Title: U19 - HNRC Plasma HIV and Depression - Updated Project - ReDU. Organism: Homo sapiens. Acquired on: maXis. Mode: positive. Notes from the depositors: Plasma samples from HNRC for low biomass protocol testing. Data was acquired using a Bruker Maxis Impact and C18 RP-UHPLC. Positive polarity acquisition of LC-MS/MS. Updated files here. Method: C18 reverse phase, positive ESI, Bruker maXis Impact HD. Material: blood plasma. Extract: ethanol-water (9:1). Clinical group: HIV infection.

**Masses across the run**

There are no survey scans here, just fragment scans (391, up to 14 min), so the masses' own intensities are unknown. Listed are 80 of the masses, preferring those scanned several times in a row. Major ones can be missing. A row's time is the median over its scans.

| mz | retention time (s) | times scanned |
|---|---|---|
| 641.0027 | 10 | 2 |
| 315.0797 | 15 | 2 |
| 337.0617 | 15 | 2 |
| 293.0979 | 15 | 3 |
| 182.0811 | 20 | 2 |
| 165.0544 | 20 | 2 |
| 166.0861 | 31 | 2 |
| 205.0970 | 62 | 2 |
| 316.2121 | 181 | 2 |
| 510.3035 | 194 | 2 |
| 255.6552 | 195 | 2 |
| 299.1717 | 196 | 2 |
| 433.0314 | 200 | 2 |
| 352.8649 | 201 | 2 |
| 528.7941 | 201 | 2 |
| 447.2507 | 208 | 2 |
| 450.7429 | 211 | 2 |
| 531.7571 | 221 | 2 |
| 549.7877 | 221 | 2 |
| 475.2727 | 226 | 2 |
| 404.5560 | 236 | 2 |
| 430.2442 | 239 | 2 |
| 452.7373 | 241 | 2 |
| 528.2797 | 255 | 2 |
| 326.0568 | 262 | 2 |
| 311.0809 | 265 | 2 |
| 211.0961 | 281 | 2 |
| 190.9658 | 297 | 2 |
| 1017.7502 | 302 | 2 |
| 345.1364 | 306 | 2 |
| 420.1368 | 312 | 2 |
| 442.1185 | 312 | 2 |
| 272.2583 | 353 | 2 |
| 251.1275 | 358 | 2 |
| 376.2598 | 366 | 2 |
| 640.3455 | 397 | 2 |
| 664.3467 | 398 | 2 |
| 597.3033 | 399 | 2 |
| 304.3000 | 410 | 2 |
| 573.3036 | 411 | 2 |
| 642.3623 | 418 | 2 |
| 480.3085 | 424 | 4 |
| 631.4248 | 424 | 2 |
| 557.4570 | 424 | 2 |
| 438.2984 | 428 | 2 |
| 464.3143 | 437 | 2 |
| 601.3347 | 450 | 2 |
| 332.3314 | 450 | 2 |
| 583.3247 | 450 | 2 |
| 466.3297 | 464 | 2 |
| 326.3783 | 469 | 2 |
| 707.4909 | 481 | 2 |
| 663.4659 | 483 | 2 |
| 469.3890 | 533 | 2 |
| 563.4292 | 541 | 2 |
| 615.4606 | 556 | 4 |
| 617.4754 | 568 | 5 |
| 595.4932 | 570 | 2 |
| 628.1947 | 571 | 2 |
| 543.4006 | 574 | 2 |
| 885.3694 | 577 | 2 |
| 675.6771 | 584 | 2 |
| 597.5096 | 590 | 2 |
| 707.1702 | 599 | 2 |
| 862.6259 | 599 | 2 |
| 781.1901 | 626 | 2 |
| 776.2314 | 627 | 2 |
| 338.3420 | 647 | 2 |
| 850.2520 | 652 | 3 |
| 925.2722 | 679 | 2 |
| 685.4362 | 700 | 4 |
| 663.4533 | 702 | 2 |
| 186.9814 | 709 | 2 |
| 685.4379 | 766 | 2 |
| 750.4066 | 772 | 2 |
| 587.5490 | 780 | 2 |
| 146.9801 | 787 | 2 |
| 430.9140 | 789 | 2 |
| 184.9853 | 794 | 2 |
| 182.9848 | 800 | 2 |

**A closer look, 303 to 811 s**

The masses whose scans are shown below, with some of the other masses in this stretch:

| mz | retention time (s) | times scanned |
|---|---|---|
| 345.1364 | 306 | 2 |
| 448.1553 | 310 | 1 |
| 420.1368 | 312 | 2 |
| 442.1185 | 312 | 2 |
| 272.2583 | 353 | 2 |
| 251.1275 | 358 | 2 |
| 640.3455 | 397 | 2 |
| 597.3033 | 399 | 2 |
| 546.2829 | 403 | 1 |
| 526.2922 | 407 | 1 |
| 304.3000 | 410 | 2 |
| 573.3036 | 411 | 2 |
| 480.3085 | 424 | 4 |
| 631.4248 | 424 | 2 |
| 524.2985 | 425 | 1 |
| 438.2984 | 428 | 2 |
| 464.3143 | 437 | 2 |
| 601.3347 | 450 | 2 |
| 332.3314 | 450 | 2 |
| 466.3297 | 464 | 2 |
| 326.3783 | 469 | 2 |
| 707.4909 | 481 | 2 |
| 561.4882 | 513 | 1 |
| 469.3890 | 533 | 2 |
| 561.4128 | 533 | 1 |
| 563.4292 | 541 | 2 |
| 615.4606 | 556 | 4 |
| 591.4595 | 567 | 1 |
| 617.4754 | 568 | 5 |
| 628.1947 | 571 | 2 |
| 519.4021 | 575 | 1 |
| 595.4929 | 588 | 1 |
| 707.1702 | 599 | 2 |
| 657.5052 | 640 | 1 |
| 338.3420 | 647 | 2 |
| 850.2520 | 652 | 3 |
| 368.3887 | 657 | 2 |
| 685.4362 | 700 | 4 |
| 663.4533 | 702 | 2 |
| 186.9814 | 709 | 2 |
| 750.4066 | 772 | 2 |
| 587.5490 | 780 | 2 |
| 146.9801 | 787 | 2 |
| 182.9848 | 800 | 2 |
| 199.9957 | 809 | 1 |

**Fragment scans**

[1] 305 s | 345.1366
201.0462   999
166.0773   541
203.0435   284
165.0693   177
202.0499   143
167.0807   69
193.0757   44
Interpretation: [M+H]+ of C19H21ClN2O2, probably De(carboxymethoxy) cetirizine acetic acid, O=C(O)CN1CCN(C(c2ccccc2)c2ccc(Cl)cc2)CC1. Confidence 0.78.
Ranked candidates for C19H21ClN2O2 [M+H]+:
De(carboxymethoxy) cetirizine acetic acid, O=C(O)CN1CCN(C(c2ccccc2)c2ccc(Cl)cc2)CC1 (0.78)
not listed (0.22)
Peaks:
165.0693 C13H9+ (C6H13ClN2O2 lost)
166.0773 C13H10+•
193.0757 C13H9N2+ (C6H13ClO2 lost)
201.0462 C13H10Cl+ from *C(c1ccccc1)c1ccc(Cl)cc1

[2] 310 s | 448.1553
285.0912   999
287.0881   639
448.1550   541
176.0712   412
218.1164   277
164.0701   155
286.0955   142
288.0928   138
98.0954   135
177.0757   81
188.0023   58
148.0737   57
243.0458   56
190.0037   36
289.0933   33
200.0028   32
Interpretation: [M+H]+ of C23H27Cl2N3O2, probably Aripiprazole, O=C1CCc2ccc(OCCCCN3CCN(c4cccc(Cl)c4Cl)CC3)cc2N1. Confidence 0.88. Class: Diazinanes.
Ranked candidates for C23H27Cl2N3O2 [M+H]+:
Aripiprazole, O=C1CCc2ccc(OCCCCN3CCN(c4cccc(Cl)c4Cl)CC3)cc2N1 (0.88)
not listed (0.12)
Peaks:
98.0954 C6H12N+
164.0701 C9H10NO2+ from *Oc1ccc2c(c1)NC(=O)CC2
176.0712 C10H10NO2+ from *COc1ccc2c(c1)NC(=O)CC2
188.0023 C8H8Cl2N+
218.1164 C13H16NO2+ from *CCCCOc1ccc2c(c1)NC(=O)CC2
243.0458 C11H13Cl2N2+ from *CN1CCN(c2cccc(Cl)c2Cl)CC1
285.0912 C14H19Cl2N2+ from *CCCCN1CCN(c2cccc(Cl)c2Cl)CC1
448.1550 C23H28Cl2N3O2+ precursor

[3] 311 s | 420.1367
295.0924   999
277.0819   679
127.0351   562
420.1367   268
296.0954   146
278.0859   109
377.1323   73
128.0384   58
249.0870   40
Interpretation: Dolutegravir, CC1CCOC2Cn3cc(C(=O)NCc4ccc(F)cc4F)c(=O)c(O)c3C(=O)N12; C20H19F2N3O5, [M+H]+. No standard was run. Confidence 0.97.
Ranked candidates for C20H19F2N3O5 [M+H]+:
Dolutegravir, CC1CCOC2Cn3cc(C(=O)NCc4ccc(F)cc4F)c(=O)c(O)c3C(=O)N12 (0.97)
not listed (0.03)
Peaks:
295.0924 C19H13F2O+ (CH7N3O4 lost)
420.1367 C20H20F2N3O5+ precursor

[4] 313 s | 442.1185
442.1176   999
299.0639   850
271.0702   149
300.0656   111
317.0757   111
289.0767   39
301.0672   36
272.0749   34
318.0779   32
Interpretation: Appears at about the same time as scan 3, and together they fit one molecule, C20H19F2N3O5, as [M+H]+ there and [M+Na]+ here. [M+Na]+ of C20H19F2N3O5, probably Dolutegravir, CC1CCOC2Cn3cc(C(=O)NCc4ccc(F)cc4F)c(=O)c(O)c3C(=O)N12. Confidence 0.87.
Ranked candidates for C20H19F2N3O5 [M+Na]+:
Dolutegravir, CC1CCOC2Cn3cc(C(=O)NCc4ccc(F)cc4F)c(=O)c(O)c3C(=O)N12 (0.87)
not listed (0.13)

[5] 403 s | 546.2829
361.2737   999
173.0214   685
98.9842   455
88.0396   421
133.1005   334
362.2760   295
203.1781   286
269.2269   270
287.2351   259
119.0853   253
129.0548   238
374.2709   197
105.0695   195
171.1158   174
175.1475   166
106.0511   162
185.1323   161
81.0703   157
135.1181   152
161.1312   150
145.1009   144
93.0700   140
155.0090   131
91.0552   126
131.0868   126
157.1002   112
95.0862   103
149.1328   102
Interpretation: Tentatively the lipid LPS 20:4 (C26H44NO9P, [M+H]+). Confidence 0.57.
Peaks:
81.0703 C6H9+
88.0396 C3H6NO2+
93.0700 C7H9+
95.0862 C7H11+
98.9842 H4O4P+
105.0695 C8H9+
119.0853 C9H11+
129.0548 C6H9O3+
133.1005 C10H13+
145.1009 C11H13+
149.1328 C11H17+
157.1002 C12H13+
171.1158 C13H15+
173.0214 C3H10O6P+
175.1475 C13H19+
185.1323 C14H17+
203.1781 C15H23+
269.2269 C20H29+
361.2737 C23H37O3+ (C3H8NO6P lost)

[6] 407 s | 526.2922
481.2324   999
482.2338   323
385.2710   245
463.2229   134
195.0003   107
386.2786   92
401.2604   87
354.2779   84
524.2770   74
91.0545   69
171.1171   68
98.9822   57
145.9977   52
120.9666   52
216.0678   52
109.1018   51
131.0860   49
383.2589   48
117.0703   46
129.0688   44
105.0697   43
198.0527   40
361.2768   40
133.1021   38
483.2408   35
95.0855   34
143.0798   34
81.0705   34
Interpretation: Ion formula C27H45NO7P+; adduct and structure open. Confidence 0.97. Class: Glycerophospholipids. A better scan would help confirm this.
Peaks:
91.0545 C7H7+
105.0697 C8H9+
109.1018 C8H13+
117.0703 C9H9+
129.0688 C10H9+
131.0860 C10H11+
171.1171 C13H15+
198.0527 C5H13NO5P+
383.2589 C25H35O3+
463.2229 C25H36O6P+
481.2324 C25H38O7P+ (C2H7N lost)

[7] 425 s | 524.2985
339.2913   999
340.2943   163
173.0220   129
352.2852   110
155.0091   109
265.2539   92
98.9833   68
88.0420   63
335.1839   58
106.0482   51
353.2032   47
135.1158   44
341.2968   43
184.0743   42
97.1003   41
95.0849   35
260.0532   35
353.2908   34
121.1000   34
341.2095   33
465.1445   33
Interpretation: Tentative composition C24H47NO9P+. This spectrum alone may not be enough to confirm it.

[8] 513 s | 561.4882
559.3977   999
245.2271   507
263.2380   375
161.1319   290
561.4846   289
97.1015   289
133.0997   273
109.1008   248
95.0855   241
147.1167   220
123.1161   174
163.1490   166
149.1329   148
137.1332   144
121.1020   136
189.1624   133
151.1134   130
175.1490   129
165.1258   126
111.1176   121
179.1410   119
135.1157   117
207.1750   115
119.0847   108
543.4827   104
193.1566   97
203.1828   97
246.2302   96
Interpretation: Ion formula C36H65O4+; adduct and structure open. A better scan would help confirm this. Confidence 0.97.
Peaks:
95.0855 C7H11+
97.1015 C7H13+
109.1008 C8H13+
111.1176 C8H15+
119.0847 C9H11+
123.1161 C9H15+
135.1157 C10H15+
137.1332 C10H17+
147.1167 C11H15+
149.1329 C11H17+
161.1319 C12H17+
207.1750 C14H23O+
245.2271 C18H29+
561.4846 C36H65O4+ precursor

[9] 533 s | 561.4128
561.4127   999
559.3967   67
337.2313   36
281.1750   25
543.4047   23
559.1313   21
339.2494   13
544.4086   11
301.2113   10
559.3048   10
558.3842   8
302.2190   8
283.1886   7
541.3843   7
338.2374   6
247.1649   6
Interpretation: Formula candidates: C29H57N2O8+, score 0.29.

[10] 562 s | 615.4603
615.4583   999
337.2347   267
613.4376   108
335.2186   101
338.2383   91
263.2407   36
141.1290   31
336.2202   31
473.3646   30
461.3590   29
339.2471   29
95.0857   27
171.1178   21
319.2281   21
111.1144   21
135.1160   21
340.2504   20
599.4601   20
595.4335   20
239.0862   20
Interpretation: Likely formula C36H64O6 ([M+Na]+, ion C36H64NaO6+). A better scan would help confirm this. Confidence 0.79.
Peaks:
95.0857 C7H11+
135.1160 C10H15+
335.2186 C18H32NaO4+
337.2347 C18H34NaO4+
461.3590 C27H50NaO4+ (C9H14O2 lost)
615.4583 C36H64NaO6+ precursor

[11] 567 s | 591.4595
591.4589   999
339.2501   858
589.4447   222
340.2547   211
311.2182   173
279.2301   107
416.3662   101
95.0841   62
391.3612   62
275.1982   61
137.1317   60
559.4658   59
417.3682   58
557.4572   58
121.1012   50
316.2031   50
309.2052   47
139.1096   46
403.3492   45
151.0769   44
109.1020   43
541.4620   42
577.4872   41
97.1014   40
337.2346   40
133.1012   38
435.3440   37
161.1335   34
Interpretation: Tentative composition C34H64NaO6+. Confidence 0.65.
Peaks:
97.1014 C7H13+
109.1020 C8H13+
121.1012 C9H13+
133.1012 C10H13+
137.1317 C10H17+
139.1096 C7H16NaO+
275.1982 C16H28NaO2+
279.2301 C16H32NaO2+
309.2052 C18H29O4+
311.2182 C16H32NaO4+
337.2346 C18H34NaO4+
339.2501 C18H36NaO4+
417.3682 C26H50NaO2+ (C8H14O4 lost)
435.3440 C25H48NaO4+ (C9H16O2 lost)
591.4589 C34H64NaO6+ precursor

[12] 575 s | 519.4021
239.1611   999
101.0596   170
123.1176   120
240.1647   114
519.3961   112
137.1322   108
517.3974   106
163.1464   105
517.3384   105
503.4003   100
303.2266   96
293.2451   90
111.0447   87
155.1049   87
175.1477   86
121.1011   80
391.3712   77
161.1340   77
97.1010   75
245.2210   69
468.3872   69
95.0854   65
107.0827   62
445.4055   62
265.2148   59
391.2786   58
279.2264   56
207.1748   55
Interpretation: Fragments with one fitting formula: 137.1322 C10H17+, 121.1011 C9H13+, 101.0596 C5H9O2+, 97.1010 C7H13+, 95.0854 C7H11+.

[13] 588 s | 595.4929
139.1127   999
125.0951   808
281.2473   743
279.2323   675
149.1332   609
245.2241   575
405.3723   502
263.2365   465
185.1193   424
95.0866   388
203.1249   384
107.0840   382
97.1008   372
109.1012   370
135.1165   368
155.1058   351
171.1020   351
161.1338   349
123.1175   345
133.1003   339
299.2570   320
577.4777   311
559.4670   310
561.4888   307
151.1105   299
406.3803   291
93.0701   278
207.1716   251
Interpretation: Tentative composition C36H67O6+. Confidence 0.77.
Peaks:
93.0701 C7H9+
97.1008 C7H13+
109.1012 C8H13+
123.1175 C9H15+
125.0951 C8H13O+
133.1003 C10H13+
135.1165 C10H15+
149.1332 C11H17+
151.1105 C10H15O+
155.1058 C9H15O2+
171.1020 C9H15O3+
263.2365 C18H31O+
279.2323 C18H31O2+
281.2473 C18H33O2+
299.2570 C18H35O3+
405.3723 C27H49O2+ (C9H18O4 lost)

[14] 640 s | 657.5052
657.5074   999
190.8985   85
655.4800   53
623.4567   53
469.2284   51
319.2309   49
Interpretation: Ion formula C39H70NaO6+; adduct and structure open. A better scan would help confirm this.

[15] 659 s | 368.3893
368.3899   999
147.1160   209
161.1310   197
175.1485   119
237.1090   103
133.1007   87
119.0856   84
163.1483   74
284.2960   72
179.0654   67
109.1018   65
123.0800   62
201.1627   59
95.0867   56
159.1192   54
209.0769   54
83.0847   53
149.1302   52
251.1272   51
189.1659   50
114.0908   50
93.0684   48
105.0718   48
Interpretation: Tentative composition C24H50NO+. This spectrum alone may not be enough to confirm it.

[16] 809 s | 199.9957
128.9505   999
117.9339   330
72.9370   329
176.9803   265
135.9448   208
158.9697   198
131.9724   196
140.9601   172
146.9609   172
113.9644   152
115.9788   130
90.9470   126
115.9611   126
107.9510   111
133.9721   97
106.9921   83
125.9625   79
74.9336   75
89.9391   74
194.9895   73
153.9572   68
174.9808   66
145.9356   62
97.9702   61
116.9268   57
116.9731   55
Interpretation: Reads as inorganic or metal-containing ion. Confidence 0.80.

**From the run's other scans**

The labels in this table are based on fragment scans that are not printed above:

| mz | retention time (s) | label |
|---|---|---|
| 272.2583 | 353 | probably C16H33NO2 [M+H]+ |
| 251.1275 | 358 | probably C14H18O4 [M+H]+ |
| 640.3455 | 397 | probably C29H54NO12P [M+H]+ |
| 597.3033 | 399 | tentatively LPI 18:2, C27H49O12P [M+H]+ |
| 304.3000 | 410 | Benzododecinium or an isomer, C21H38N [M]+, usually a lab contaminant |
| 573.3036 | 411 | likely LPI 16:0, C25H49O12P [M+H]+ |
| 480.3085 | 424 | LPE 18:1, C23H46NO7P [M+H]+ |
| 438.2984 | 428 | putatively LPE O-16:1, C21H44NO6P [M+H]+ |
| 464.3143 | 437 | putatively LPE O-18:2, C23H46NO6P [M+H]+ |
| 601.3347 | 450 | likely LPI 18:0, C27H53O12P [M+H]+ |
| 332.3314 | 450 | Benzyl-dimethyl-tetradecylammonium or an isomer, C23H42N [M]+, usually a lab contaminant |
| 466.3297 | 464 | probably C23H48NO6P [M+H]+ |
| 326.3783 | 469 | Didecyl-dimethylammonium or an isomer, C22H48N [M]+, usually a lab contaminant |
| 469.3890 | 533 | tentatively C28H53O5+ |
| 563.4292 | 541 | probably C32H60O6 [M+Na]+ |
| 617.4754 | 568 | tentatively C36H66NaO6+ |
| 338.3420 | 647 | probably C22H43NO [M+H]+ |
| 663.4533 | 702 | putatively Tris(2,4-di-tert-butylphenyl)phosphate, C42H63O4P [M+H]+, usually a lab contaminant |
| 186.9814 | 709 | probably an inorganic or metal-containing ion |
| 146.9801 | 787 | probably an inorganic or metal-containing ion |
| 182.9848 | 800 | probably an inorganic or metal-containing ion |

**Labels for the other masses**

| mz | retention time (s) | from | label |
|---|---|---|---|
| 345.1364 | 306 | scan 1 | likely De(carboxymethoxy) cetirizine acetic acid, C19H21ClN2O2 [M+H]+ |
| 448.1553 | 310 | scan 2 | likely Aripiprazole, C23H27Cl2N3O2 [M+H]+ |
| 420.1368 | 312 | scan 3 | Dolutegravir, C20H19F2N3O5 [M+H]+ |
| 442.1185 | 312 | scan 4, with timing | probably [M+Na]+ of the molecule that gives 420.1368 (Dolutegravir) |
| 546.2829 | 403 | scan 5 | tentatively LPS 20:4, C26H44NO9P [M+H]+ |
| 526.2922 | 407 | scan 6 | probably C27H45NO7P+ |
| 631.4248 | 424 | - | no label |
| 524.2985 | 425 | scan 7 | tentatively C24H47NO9P+ |
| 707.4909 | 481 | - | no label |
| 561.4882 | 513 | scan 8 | probably C36H65O4+ |
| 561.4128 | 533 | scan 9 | no label |
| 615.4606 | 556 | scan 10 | probably C36H64O6 [M+Na]+ |
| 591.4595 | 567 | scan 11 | tentatively C34H64NaO6+ |
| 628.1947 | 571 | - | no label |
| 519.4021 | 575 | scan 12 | no label |
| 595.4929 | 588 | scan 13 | tentatively C36H67O6+ |
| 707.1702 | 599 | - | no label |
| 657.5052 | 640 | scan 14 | probably C39H70NaO6+ |
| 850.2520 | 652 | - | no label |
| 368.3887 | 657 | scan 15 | tentatively C24H50NO+ |
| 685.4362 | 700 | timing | probably [M+Na]+ of the molecule that gives 663.4533 (putatively Tris(2,4-di-tert-butylphenyl)phosphate), usually a lab contaminant |
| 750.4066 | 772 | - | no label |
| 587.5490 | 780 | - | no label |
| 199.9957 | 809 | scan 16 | probably an inorganic or metal-containing ion |

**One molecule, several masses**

- At 312 s, 2 masses probably come from one molecule, Dolutegravir (C20H19F2N3O5): 420.1368 [M+H]+ and 442.1185 [M+Na]+.
- At 702 s, 2 masses probably come from one molecule, putatively Tris(2,4-di-tert-butylphenyl)phosphate (C42H63O4P), usually a lab contaminant: 663.4533 [M+H]+ and 685.4362 [M+Na]+.